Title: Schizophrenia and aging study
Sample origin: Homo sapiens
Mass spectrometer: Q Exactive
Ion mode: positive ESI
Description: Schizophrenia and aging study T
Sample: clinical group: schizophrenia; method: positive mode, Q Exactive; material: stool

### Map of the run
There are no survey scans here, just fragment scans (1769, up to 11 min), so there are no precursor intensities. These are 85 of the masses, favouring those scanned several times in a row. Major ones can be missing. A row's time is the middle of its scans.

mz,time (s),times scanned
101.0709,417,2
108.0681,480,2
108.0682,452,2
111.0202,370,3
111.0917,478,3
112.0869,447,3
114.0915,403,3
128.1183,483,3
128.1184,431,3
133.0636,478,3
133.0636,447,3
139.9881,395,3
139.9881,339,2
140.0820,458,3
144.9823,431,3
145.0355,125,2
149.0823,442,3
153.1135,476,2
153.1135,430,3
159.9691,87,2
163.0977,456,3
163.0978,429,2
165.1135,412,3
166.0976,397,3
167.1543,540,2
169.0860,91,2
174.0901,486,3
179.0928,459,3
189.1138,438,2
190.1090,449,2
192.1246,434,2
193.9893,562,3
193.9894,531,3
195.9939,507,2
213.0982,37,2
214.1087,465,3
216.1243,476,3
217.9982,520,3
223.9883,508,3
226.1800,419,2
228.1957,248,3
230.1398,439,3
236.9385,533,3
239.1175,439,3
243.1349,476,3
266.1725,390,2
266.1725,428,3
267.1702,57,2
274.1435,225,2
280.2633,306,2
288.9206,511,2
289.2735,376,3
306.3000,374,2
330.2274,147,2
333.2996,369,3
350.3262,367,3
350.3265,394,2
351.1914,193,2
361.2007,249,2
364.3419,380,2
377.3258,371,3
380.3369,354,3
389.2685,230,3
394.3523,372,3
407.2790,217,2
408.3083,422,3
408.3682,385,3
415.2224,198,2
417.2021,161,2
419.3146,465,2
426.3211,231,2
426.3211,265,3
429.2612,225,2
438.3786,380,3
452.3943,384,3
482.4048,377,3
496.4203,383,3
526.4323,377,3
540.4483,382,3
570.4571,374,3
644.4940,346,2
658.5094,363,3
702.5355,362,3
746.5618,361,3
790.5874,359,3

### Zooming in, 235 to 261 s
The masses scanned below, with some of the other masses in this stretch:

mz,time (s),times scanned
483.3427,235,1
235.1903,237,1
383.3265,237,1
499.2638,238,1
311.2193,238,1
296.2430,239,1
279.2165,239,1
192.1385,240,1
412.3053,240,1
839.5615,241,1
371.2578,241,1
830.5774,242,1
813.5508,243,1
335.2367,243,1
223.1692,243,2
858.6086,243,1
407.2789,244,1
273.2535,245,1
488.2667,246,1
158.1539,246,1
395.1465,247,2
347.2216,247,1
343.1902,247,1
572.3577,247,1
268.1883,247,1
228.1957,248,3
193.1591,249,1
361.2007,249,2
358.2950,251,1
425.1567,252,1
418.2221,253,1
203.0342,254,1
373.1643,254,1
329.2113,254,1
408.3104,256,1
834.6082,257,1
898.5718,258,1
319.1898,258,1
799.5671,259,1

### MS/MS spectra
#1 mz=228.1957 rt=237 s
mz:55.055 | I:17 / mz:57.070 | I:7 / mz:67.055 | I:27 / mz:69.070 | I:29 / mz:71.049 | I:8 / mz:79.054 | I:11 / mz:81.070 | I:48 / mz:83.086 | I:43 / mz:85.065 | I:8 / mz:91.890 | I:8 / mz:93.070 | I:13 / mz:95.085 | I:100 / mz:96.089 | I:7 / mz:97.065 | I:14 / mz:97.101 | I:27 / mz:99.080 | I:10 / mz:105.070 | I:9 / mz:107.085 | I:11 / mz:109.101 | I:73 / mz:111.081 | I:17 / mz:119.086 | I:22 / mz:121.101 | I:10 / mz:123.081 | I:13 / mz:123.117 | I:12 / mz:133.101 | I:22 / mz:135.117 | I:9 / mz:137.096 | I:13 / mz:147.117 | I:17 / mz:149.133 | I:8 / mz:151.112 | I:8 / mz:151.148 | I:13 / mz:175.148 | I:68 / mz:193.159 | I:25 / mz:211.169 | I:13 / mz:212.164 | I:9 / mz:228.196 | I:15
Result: Composition C13H26NO2+; not identified further. Likely class: Fatty Acyls.
Peak assignments: 228.196 C13H26NO2+ precursor; 212.164 C12H22NO2+ loss of CH4; 211.169 C13H23O2+ loss of NH3; 193.159 C13H21O+ loss of H2O + NH3; 175.148 C13H19+ loss of 2 H2O + NH3; 151.148 C11H19+ loss of C2H7NO2; 151.112 C10H15O+; 149.133 C11H17+; 147.117 C11H15+; 135.117 C10H15+; 133.101 C10H13+; 123.117 C9H15+; 123.081 C8H11O+; 121.101 C9H13+; 119.086 C9H11+; 111.081 C7H11O+; 109.101 C8H13+; 107.085 C8H11+; 105.070 C8H9+; 99.080 C6H11O+; 97.101 C7H13+; 97.065 C6H9O+; 95.085 C7H11+; 93.070 C7H9+; 85.065 C5H9O+; 83.086 C6H11+; 81.070 C6H9+; 79.054 C6H7+; 71.049 C4H7O+; 69.070 C5H9+; 67.055 C5H7+; 57.070 C4H9+; 55.055 C4H7+

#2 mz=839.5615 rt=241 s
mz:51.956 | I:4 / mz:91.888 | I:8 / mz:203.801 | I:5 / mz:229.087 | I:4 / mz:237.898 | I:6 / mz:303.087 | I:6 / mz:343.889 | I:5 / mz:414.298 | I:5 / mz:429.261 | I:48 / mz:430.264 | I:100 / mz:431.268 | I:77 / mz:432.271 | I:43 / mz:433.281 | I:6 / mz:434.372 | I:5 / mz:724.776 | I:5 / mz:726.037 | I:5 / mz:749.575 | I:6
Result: Composition C48H80NaO10+; not identified further. Likely class: Steroids and steroid derivatives.
Peak assignments: 433.281 C22H41O8+; 429.261 C24H38NaO5+; 303.087 C16H15O6+

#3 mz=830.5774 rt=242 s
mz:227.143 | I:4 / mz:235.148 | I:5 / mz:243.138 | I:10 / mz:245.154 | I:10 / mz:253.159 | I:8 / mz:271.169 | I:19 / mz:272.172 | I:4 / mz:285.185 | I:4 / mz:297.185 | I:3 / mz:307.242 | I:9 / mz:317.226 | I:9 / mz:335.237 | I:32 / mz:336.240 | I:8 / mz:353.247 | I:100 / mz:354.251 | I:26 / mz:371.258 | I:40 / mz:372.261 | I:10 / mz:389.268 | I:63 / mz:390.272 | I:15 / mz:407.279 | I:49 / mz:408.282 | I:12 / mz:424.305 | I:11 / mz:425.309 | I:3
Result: [2M+NH4]+ of C24H38O5, probably 3-alpha-7-beta-12-keto, CC(CCC(=O)O)C1CCC2C3C(O)CC4CC(O)CCC4(C)C3CC(=O)C12C. Likely class: Steroids and steroid derivatives. This ion alone may not settle the call.
Peak assignments: 424.305 C24H42NO5+; 407.279 C24H39O5+; 389.268 C24H37O4+; 371.258 C24H35O3+; 353.247 C24H33O2+; 335.237 C24H31O+; 317.226 C24H29+; 307.242 C23H31+; 271.169 C18H23O2+; 253.159 C18H21O+; 245.154 C16H21O2+; 243.138 C16H19O2+; 235.148 C18H19+

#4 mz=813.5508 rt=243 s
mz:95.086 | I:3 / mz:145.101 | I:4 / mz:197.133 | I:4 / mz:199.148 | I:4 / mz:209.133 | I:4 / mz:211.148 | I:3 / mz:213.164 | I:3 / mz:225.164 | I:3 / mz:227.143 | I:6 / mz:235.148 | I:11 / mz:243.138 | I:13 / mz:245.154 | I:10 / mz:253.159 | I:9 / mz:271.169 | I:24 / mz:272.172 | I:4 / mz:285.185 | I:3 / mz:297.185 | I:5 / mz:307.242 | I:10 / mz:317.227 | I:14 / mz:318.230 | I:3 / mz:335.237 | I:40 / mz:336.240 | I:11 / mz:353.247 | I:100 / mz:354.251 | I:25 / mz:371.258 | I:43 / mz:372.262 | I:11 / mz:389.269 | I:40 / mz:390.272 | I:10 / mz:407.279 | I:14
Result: Appears at about the same time as scan 3, and together they fit one molecule, C24H38O5, as [2M+NH4]+ there and [2M+H]+ here. That would make the ion C48H77O10+.
Peak assignments: 407.279 C24H39O5+; 389.269 C24H37O4+; 371.258 C24H35O3+; 353.247 C24H33O2+; 335.237 C24H31O+; 317.227 C24H29+; 307.242 C23H31+; 297.185 C20H25O2+; 271.169 C18H23O2+; 253.159 C18H21O+; 245.154 C16H21O2+; 243.138 C16H19O2+; 235.148 C18H19+; 227.143 C16H19O+; 209.133 C16H17+; 199.148 C15H19+; 145.101 C11H13+

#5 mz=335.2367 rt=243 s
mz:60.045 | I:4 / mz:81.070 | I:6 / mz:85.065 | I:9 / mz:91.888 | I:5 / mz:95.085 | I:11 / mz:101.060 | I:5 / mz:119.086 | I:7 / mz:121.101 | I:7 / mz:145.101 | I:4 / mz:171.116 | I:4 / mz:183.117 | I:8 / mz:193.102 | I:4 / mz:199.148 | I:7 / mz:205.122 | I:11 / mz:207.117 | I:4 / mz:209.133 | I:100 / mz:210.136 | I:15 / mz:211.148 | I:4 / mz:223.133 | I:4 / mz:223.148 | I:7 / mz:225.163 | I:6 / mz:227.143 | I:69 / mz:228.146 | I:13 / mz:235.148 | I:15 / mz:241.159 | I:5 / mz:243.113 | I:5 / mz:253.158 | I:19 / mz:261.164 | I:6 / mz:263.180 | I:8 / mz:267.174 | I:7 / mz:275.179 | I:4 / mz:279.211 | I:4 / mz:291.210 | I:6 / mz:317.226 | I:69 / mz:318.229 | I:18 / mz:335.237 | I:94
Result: Ion formula probably C24H31O+. May be an in-source fragment.
Peak assignments: 335.237 C24H31O+ precursor; 317.226 C24H29+ loss of H2O; 291.210 C22H27+ loss of C2H4O; 279.211 C21H27+ loss of C3H4O; 275.179 C21H23+ loss of C3H8O; 267.174 C19H23O+ loss of C5H8; 263.180 C20H23+ loss of C4H8O; 261.164 C20H21+ loss of C4H10O; 253.158 C18H21O+ loss of C6H10; 241.159 C17H21O+ loss of C7H10; 235.148 C18H19+; 227.143 C16H19O+; 225.163 C17H21+; 223.148 C17H19+; 211.148 C16H19+; 209.133 C16H17+; 199.148 C15H19+; 193.102 C15H13+; 183.117 C14H15+; 121.101 C9H13+; 119.086 C9H11+; 95.085 C7H11+; 85.065 C5H9O+; 81.070 C6H9+

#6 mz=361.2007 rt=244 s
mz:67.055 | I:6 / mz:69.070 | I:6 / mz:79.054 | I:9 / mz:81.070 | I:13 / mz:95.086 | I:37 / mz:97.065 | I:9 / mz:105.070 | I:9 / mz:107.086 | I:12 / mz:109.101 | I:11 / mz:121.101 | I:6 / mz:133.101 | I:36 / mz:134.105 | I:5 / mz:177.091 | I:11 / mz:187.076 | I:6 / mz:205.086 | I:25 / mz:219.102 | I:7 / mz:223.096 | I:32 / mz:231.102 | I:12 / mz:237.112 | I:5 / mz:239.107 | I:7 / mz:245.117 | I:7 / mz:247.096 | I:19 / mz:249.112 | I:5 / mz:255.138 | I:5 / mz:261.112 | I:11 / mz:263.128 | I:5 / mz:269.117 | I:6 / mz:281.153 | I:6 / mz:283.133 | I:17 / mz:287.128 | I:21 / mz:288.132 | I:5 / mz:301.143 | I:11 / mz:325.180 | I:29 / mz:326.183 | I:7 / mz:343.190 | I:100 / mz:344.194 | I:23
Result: Composition C21H29O5+; not identified further.
Peak assignments: 343.190 C21H27O4+ loss of H2O; 325.180 C21H25O3+ loss of 2 H2O; 301.143 C18H21O4+ loss of C3H8O; 287.128 C17H19O4+ loss of C4H10O; 283.133 C18H19O3+; 281.153 C19H21O2+; 263.128 C15H19O4+ loss of C6H10O; 261.112 C15H17O4+; 255.138 C17H19O2+; 249.112 C14H17O4+; 247.096 C14H15O4+; 245.117 C15H17O3+; 237.112 C13H17O4+; 231.102 C14H15O3+; 223.096 C12H15O4+; 219.102 C13H15O3+; 205.086 C12H13O3+; 187.076 C12H11O2+; 177.091 C11H13O2+; 133.101 C10H13+; 121.101 C9H13+; 109.101 C8H13+; 107.086 C8H11+; 105.070 C8H9+; 97.065 C6H9O+; 95.086 C7H11+; 81.070 C6H9+; 79.054 C6H7+; 69.070 C5H9+; 67.055 C5H7+

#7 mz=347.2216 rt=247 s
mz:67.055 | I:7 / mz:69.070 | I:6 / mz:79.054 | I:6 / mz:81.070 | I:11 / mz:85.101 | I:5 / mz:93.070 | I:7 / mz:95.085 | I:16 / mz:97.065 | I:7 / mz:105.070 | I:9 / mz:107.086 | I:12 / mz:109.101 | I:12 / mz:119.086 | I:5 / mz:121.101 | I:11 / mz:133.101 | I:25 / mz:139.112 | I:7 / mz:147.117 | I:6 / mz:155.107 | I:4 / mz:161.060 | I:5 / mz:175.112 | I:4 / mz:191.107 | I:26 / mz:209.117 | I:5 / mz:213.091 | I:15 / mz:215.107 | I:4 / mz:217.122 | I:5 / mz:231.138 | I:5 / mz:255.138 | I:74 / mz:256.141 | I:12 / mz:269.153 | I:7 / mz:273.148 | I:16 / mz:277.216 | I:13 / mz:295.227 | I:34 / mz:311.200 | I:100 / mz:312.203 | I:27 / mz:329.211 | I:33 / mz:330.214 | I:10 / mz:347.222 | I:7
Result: Likely formula C21H30O4 ([M+H]+, ion C21H31O4+).
Possible structures for C21H30O4 [M+H]+ (probability): 0.08 C=C(C)C1CC(O)C(C)=CC1c1c(O)cc(CCCC(C)O)cc1O; 0.04 CCC(O)CCc1cc(O)c2c(c1)OC(C)(C)C1CCC(CO)=CC21; 0.88 not listed
Peak assignments: 347.222 C21H31O4+ precursor; 329.211 C21H29O3+ loss of H2O; 311.200 C21H27O2+ loss of 2 H2O; 277.216 C18H29O2+ loss of C3H2O2; 273.148 C17H21O3+ loss of C4H10O; 269.153 C18H21O2+; 231.138 C15H19O2+; 217.122 C14H17O2+; 215.107 C14H15O2+; 209.117 C12H17O3+; 191.107 C12H15O2+; 175.112 C12H15O+; 161.060 C10H9O2+; 155.107 C9H15O2+; 147.117 C11H15+; 139.112 C9H15O+; 133.101 C10H13+; 121.101 C9H13+; 119.086 C9H11+; 109.101 C8H13+; 107.086 C8H11+; 105.070 C8H9+; 97.065 C6H9O+; 95.085 C7H11+; 93.070 C7H9+; 85.101 C6H13+; 81.070 C6H9+; 79.054 C6H7+; 69.070 C5H9+; 67.055 C5H7+

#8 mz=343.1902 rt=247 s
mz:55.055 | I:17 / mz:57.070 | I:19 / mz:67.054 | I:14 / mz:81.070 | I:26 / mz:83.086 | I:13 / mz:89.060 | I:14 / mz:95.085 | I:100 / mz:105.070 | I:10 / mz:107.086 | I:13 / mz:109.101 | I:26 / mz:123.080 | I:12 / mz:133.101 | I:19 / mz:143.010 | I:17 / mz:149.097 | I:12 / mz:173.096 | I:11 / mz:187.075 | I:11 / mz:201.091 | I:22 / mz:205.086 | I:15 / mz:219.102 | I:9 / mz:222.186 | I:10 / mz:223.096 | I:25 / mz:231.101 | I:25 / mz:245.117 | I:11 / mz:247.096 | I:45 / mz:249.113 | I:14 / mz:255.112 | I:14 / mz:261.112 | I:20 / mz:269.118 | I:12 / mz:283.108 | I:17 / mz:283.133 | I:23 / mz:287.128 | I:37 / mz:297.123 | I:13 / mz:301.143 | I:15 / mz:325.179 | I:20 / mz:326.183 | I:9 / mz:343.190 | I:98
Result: Composition C21H27O4+; not identified further.
Peak assignments: 343.190 C21H27O4+ precursor; 325.179 C21H25O3+ loss of H2O; 301.143 C18H21O4+ loss of C3H6; 287.128 C17H19O4+ loss of C4H8; 283.133 C18H19O3+ loss of C3H8O; 269.118 C17H17O3+ loss of C4H10O; 261.112 C15H17O4+ loss of C6H10; 249.113 C14H17O4+ loss of C7H10; 247.096 C14H15O4+ loss of C7H12; 245.117 C15H17O3+ loss of C6H10O; 231.101 C14H15O3+; 223.096 C12H15O4+; 219.102 C13H15O3+; 205.086 C12H13O3+; 201.091 C13H13O2+; 187.075 C12H11O2+; 173.096 C12H13O+; 149.097 C10H13O+; 133.101 C10H13+; 123.080 C8H11O+; 109.101 C8H13+; 107.086 C8H11+; 105.070 C8H9+; 95.085 C7H11+; 83.086 C6H11+; 81.070 C6H9+; 67.054 C5H7+; 57.070 C4H9+; 55.055 C4H7+

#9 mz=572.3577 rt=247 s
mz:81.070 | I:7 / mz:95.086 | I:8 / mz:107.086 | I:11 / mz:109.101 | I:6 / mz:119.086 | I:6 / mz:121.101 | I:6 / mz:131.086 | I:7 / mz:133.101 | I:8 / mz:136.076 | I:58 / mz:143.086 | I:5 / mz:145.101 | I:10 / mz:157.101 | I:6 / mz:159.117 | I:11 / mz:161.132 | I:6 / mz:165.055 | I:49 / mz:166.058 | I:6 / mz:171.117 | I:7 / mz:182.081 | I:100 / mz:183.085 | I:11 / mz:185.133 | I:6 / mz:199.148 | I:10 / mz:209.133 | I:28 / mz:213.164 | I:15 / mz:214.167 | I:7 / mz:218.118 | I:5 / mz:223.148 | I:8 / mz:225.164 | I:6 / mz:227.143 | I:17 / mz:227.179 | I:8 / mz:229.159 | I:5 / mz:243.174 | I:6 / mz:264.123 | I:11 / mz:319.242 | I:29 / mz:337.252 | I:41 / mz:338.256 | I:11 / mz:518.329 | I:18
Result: Formula C33H49NO7, ion [M+H]+. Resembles Tyr-CA (CC(CCC(=O)NC(Cc1ccc(O)cc1)C(=O)O)C1CCC2C3C(O)CC4CC(O)CCC4(C)C3CC(O)C12C) but not peak for peak; possibly an isomer.
Peak assignments: 337.252 C24H33O+; 319.242 C24H31+; 264.123 C14H18NO4+; 243.174 C17H23O+; 229.159 C16H21O+; 227.179 C17H23+; 227.143 C16H19O+; 225.164 C17H21+; 223.148 C17H19+; 213.164 C16H21+; 209.133 C16H17+; 199.148 C15H19+; 185.133 C14H17+; 182.081 C9H12NO3+; 171.117 C13H15+; 165.055 C9H9O3+; 161.132 C12H17+; 159.117 C12H15+; 157.101 C12H13+; 145.101 C11H13+; 143.086 C11H11+; 136.076 C8H10NO+; 133.101 C10H13+; 131.086 C10H11+; 121.101 C9H13+; 119.086 C9H11+; 107.086 C8H11+; 95.086 C7H11+; 81.070 C6H9+

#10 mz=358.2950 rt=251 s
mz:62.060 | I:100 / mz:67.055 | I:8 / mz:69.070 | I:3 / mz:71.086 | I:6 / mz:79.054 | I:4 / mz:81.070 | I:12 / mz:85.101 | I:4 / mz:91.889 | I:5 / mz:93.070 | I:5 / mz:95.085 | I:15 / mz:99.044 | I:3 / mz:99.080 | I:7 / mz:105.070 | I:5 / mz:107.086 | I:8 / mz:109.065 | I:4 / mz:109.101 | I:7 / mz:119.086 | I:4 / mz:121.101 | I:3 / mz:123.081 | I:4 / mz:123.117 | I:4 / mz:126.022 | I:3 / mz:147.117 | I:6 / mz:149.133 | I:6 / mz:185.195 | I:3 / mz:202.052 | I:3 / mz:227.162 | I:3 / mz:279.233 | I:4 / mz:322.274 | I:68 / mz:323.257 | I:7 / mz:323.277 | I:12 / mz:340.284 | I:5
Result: Composition C20H40NO4+; not identified further. Likely class: Organonitrogen compounds.
Peak assignments: 340.284 C20H38NO3+ loss of H2O; 322.274 C20H36NO2+ loss of 2 H2O; 279.233 C18H31O2+; 149.133 C11H17+; 147.117 C11H15+; 123.117 C9H15+; 109.101 C8H13+; 107.086 C8H11+; 105.070 C8H9+; 99.080 C6H11O+; 95.085 C7H11+; 93.070 C7H9+; 85.101 C6H13+; 81.070 C6H9+; 71.086 C5H11+; 67.055 C5H7+; 62.060 C2H8NO+

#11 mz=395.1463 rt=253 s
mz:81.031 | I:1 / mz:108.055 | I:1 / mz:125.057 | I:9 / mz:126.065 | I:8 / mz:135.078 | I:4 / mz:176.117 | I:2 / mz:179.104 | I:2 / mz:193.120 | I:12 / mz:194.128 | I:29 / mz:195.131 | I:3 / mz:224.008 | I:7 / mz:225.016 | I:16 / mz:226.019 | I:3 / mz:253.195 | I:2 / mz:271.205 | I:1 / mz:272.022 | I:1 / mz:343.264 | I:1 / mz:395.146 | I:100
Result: Composition C21H24NaO6+; not identified further. Likely class: Coumarins and derivatives.
Peak assignments: 395.146 C21H24NaO6+ precursor; 225.016 C11H6NaO4+; 193.120 C10H18NaO2+; 179.104 C9H16NaO2+; 135.078 C7H12NaO+; 125.057 C5H10NaO2+; 81.031 C3H6NaO+

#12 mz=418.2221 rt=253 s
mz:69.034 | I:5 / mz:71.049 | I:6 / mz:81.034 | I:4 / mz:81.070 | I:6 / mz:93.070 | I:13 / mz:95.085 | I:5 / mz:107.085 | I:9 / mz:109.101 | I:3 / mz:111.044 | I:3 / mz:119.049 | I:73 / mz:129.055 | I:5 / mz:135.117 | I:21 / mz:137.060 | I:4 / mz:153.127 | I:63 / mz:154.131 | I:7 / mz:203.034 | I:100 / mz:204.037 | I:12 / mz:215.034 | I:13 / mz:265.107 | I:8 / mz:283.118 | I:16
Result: Likely formula C23H28O6 ([M+NH4]+, ion C23H32NO6+). Likely class: Coumarins and derivatives.
Possible structures for C23H28O6 [M+NH4]+ (probability): 0.09 CCOC(C)(C)C(O)CCC(C)=CCOc1c2ccoc2cc2oc(=O)ccc12; 0.05 CCOC(C)(C)C(O)CCC(C)=CCOc1c2occc2cc2ccc(=O)oc12 (in silico); 0.04 CCOC(CCC(C)=CCOc1c2occc2cc2ccc(=O)oc12)C(C)(C)O; 0.82 not listed
Peak assignments: 283.118 C14H19O6+; 265.107 C14H17O5+; 215.034 C12H7O4+; 203.034 C11H7O4+; 153.127 C10H17O+; 137.060 C8H9O2+; 135.117 C10H15+; 129.055 C6H9O3+; 119.049 C8H7O+; 107.085 C8H11+; 95.085 C7H11+; 93.070 C7H9+; 81.070 C6H9+; 81.034 C5H5O+; 71.049 C4H7O+; 69.034 C4H5O+

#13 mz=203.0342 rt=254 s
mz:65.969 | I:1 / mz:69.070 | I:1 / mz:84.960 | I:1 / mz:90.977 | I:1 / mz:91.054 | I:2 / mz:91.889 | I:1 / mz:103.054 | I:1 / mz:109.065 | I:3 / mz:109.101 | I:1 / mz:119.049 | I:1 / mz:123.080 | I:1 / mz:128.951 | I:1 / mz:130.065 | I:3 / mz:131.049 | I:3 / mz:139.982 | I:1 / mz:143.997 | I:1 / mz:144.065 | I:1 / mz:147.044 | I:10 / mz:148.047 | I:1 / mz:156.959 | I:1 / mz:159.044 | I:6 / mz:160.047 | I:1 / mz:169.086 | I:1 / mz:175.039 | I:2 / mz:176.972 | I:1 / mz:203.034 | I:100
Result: [M+H]+ of C11H6O4; best candidate, uncertain: Bergaptol, O=c1ccc2c(O)c3ccoc3cc2o1. Likely class: Coumarins and derivatives.
Possible structures for C11H6O4 [M+H]+ (probability): 0.56 Bergaptol, O=c1ccc2c(O)c3ccoc3cc2o1; 0.15 Xanthotoxol, O=c1ccc2cc3ccoc3c(O)c2o1; 0.03 Heratomol, O=c1ccc2cc(O)c3occc3c2o1; 0.03 Isobergaptol, O=c1ccc2c(O)cc3occc3c2o1; 0.23 not listed
Peak assignments: 203.034 C11H7O4+ precursor; 175.039 C10H7O3+ loss of CO; 159.044 C10H7O2+ loss of CO2; 147.044 C9H7O2+ loss of C2O2; 131.049 C9H7O+ loss of C2O3; 119.049 C8H7O+ loss of C3O3; 103.054 C8H7+ loss of C3O4

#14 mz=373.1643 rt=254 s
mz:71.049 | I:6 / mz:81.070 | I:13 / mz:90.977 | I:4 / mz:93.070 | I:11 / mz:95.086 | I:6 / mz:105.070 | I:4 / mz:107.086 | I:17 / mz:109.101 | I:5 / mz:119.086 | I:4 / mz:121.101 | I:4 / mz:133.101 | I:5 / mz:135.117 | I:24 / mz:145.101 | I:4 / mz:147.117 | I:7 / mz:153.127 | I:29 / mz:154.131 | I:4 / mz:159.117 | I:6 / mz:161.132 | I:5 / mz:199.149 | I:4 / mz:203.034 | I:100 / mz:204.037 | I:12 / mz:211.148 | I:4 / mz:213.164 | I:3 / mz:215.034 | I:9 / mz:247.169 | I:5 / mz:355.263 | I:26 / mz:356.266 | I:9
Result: Likely formula C21H24O6 ([M+H]+, ion C21H25O6+). Likely class: Coumarins and derivatives.
Possible structures for C21H24O6 [M+H]+ (probability): 0.47 6',7'-Dihydroxybergamottin, CC(=CCOc1c2ccoc2cc2oc(=O)ccc12)CCC(O)C(C)(C)O; 0.15 CC(=CCOc1c2occc2cc2ccc(=O)oc12)CCC(O)C(C)(C)O; 0.06 CC(=CCOc1cc(=O)oc2cc3occc3cc12)CCC(O)C(C)(C)O; 0.32 not listed
Peak assignments: 215.034 C12H7O4+; 203.034 C11H7O4+; 161.132 C12H17+; 159.117 C12H15+; 153.127 C10H17O+; 147.117 C11H15+; 145.101 C11H13+; 135.117 C10H15+; 133.101 C10H13+; 121.101 C9H13+; 109.101 C8H13+; 107.086 C8H11+; 95.086 C7H11+; 93.070 C7H9+; 81.070 C6H9+; 71.049 C4H7O+

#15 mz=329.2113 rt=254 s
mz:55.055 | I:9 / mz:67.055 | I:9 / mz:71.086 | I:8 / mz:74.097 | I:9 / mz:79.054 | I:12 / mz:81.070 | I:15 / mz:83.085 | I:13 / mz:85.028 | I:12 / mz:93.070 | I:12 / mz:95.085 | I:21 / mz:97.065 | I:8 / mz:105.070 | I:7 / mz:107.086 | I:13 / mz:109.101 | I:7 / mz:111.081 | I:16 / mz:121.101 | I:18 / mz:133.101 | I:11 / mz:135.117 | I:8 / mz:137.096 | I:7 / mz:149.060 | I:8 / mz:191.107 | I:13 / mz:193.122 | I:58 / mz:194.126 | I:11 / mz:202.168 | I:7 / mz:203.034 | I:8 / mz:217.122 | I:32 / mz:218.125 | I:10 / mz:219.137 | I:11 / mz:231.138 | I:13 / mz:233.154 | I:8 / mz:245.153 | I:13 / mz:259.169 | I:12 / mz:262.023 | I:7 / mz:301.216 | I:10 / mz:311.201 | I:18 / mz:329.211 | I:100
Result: Ion formula probably C21H29O3+.
Peak assignments: 329.211 C21H29O3+ precursor; 311.201 C21H27O2+ loss of H2O; 301.216 C20H29O2+ loss of CO; 259.169 C17H23O2+ loss of C4H6O; 245.153 C16H21O2+ loss of C5H8O; 233.154 C15H21O2+ loss of C6H8O; 231.138 C15H19O2+ loss of C6H10O; 219.137 C14H19O2+; 217.122 C14H17O2+; 193.122 C12H17O2+; 191.107 C12H15O2+; 149.060 C9H9O2+; 137.096 C9H13O+; 135.117 C10H15+; 133.101 C10H13+; 121.101 C9H13+; 111.081 C7H11O+; 109.101 C8H13+; 107.086 C8H11+; 105.070 C8H9+; 97.065 C6H9O+; 95.085 C7H11+; 93.070 C7H9+; 85.028 C4H5O2+; 83.085 C6H11+; 81.070 C6H9+; 79.054 C6H7+; 71.086 C5H11+; 67.055 C5H7+; 55.055 C4H7+

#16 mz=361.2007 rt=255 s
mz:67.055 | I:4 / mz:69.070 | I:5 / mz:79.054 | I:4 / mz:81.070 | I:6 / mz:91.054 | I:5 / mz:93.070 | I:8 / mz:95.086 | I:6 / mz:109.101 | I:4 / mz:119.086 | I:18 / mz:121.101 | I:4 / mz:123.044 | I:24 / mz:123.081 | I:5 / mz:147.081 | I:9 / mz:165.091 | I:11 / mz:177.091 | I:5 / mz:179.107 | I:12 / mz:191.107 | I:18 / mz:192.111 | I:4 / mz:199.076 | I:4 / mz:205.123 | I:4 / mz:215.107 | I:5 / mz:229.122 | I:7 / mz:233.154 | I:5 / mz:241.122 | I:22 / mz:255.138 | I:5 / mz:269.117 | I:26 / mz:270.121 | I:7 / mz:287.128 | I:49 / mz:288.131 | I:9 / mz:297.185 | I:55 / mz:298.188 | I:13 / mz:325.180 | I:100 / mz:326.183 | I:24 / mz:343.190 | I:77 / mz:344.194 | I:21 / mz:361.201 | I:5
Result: Composition C21H29O5+; not identified further.
Peak assignments: 361.201 C21H29O5+ precursor; 343.190 C21H27O4+ loss of H2O; 325.180 C21H25O3+ loss of 2 H2O; 297.185 C20H25O2+ loss of CH2O2 + H2O; 287.128 C17H19O4+ loss of C4H10O; 255.138 C17H19O2+; 241.122 C16H17O2+; 233.154 C15H21O2+; 229.122 C15H17O2+; 215.107 C14H15O2+; 205.123 C13H17O2+; 199.076 C13H11O2+; 191.107 C12H15O2+; 179.107 C11H15O2+; 177.091 C11H13O2+; 165.091 C10H13O2+; 147.081 C10H11O+; 123.081 C8H11O+; 123.044 C7H7O2+; 119.086 C9H11+; 95.086 C7H11+; 93.070 C7H9+; 91.054 C7H7+; 81.070 C6H9+; 79.054 C6H7+; 69.070 C5H9+

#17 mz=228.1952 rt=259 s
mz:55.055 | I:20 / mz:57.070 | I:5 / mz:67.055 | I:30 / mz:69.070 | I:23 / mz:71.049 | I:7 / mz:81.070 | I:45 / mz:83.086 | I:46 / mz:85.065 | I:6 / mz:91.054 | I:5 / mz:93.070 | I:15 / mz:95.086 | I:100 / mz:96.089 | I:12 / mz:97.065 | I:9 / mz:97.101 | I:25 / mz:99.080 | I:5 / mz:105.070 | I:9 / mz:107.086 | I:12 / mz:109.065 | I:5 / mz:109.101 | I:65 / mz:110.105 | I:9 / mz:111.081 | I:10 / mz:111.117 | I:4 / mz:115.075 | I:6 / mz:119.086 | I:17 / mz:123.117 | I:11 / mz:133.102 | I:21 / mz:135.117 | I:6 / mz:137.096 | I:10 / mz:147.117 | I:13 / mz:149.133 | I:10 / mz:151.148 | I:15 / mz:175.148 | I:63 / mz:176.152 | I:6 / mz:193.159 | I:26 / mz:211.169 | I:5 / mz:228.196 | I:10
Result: Composition C13H26NO2+; not identified further. Likely class: Fatty Acyls.
Peak assignments: 228.196 C13H26NO2+ precursor; 211.169 C13H23O2+ loss of NH3; 193.159 C13H21O+ loss of H2O + NH3; 175.148 C13H19+ loss of 2 H2O + NH3; 151.148 C11H19+ loss of C2H7NO2; 149.133 C11H17+; 147.117 C11H15+; 135.117 C10H15+; 133.102 C10H13+; 123.117 C9H15+; 119.086 C9H11+; 115.075 C6H11O2+; 111.117 C8H15+; 111.081 C7H11O+; 109.101 C8H13+; 109.065 C7H9O+; 107.086 C8H11+; 105.070 C8H9+; 99.080 C6H11O+; 97.101 C7H13+; 97.065 C6H9O+; 95.086 C7H11+; 93.070 C7H9+; 91.054 C7H7+; 85.065 C5H9O+; 83.086 C6H11+; 81.070 C6H9+; 71.049 C4H7O+; 69.070 C5H9+; 67.055 C5H7+; 57.070 C4H9+; 55.055 C4H7+

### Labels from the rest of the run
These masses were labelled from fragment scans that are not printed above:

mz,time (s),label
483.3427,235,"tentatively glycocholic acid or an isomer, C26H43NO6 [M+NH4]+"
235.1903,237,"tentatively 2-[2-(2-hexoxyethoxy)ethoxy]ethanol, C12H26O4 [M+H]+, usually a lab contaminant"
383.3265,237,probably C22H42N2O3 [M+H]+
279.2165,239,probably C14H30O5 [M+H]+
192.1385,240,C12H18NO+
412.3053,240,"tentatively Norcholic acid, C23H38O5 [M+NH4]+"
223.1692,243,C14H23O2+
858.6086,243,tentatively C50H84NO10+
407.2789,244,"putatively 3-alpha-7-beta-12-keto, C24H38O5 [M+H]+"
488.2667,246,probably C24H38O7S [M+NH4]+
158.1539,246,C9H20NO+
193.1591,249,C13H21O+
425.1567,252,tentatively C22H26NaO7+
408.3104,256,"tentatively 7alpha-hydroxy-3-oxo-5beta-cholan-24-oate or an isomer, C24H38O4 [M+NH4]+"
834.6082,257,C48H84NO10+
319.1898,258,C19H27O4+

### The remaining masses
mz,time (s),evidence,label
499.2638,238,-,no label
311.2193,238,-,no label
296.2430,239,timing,probably [M+NH4]+ of the molecule that gives 279.2165 (C14H30O5)
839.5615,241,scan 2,C48H80NaO10+
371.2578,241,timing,probably [M+H-2H2O]+ of the molecule that gives 407.2789 (putatively 3-alpha-7-beta-12-keto)
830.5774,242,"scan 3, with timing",probably [2M+NH4]+ of the molecule that gives 407.2789 (putatively 3-alpha-7-beta-12-keto)
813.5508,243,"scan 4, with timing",probably [2M+H]+ of the molecule that gives 407.2789 (putatively 3-alpha-7-beta-12-keto)
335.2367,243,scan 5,tentatively C24H31O+
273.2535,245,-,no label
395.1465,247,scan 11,C21H24NaO6+
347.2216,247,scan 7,probably C21H30O4 [M+H]+
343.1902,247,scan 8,C21H27O4+
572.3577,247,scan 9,"tentatively Tyr-CA or an isomer, C33H49NO7 [M+H]+"
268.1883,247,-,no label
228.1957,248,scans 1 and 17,C13H26NO2+
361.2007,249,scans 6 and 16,C21H29O5+
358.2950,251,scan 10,C20H40NO4+
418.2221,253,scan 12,probably C23H28O6 [M+NH4]+
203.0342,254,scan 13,"tentatively Bergaptol, C11H6O4 [M+H]+"
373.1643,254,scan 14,probably C21H24O6 [M+H]+
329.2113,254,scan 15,tentatively C21H29O3+
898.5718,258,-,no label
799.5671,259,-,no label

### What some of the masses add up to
- At 239 s, 2 masses probably come from one molecule, C14H30O5: 279.2165 [M+H]+ and 296.2430 [M+NH4]+.
- At 244 s, 4 masses probably come from one molecule, putatively 3-alpha-7-beta-12-keto (C24H38O5): 407.2789 [M+H]+, 371.2578 [M+H-2H2O]+, 813.5508 [2M+H]+ and 830.5774 [2M+NH4]+.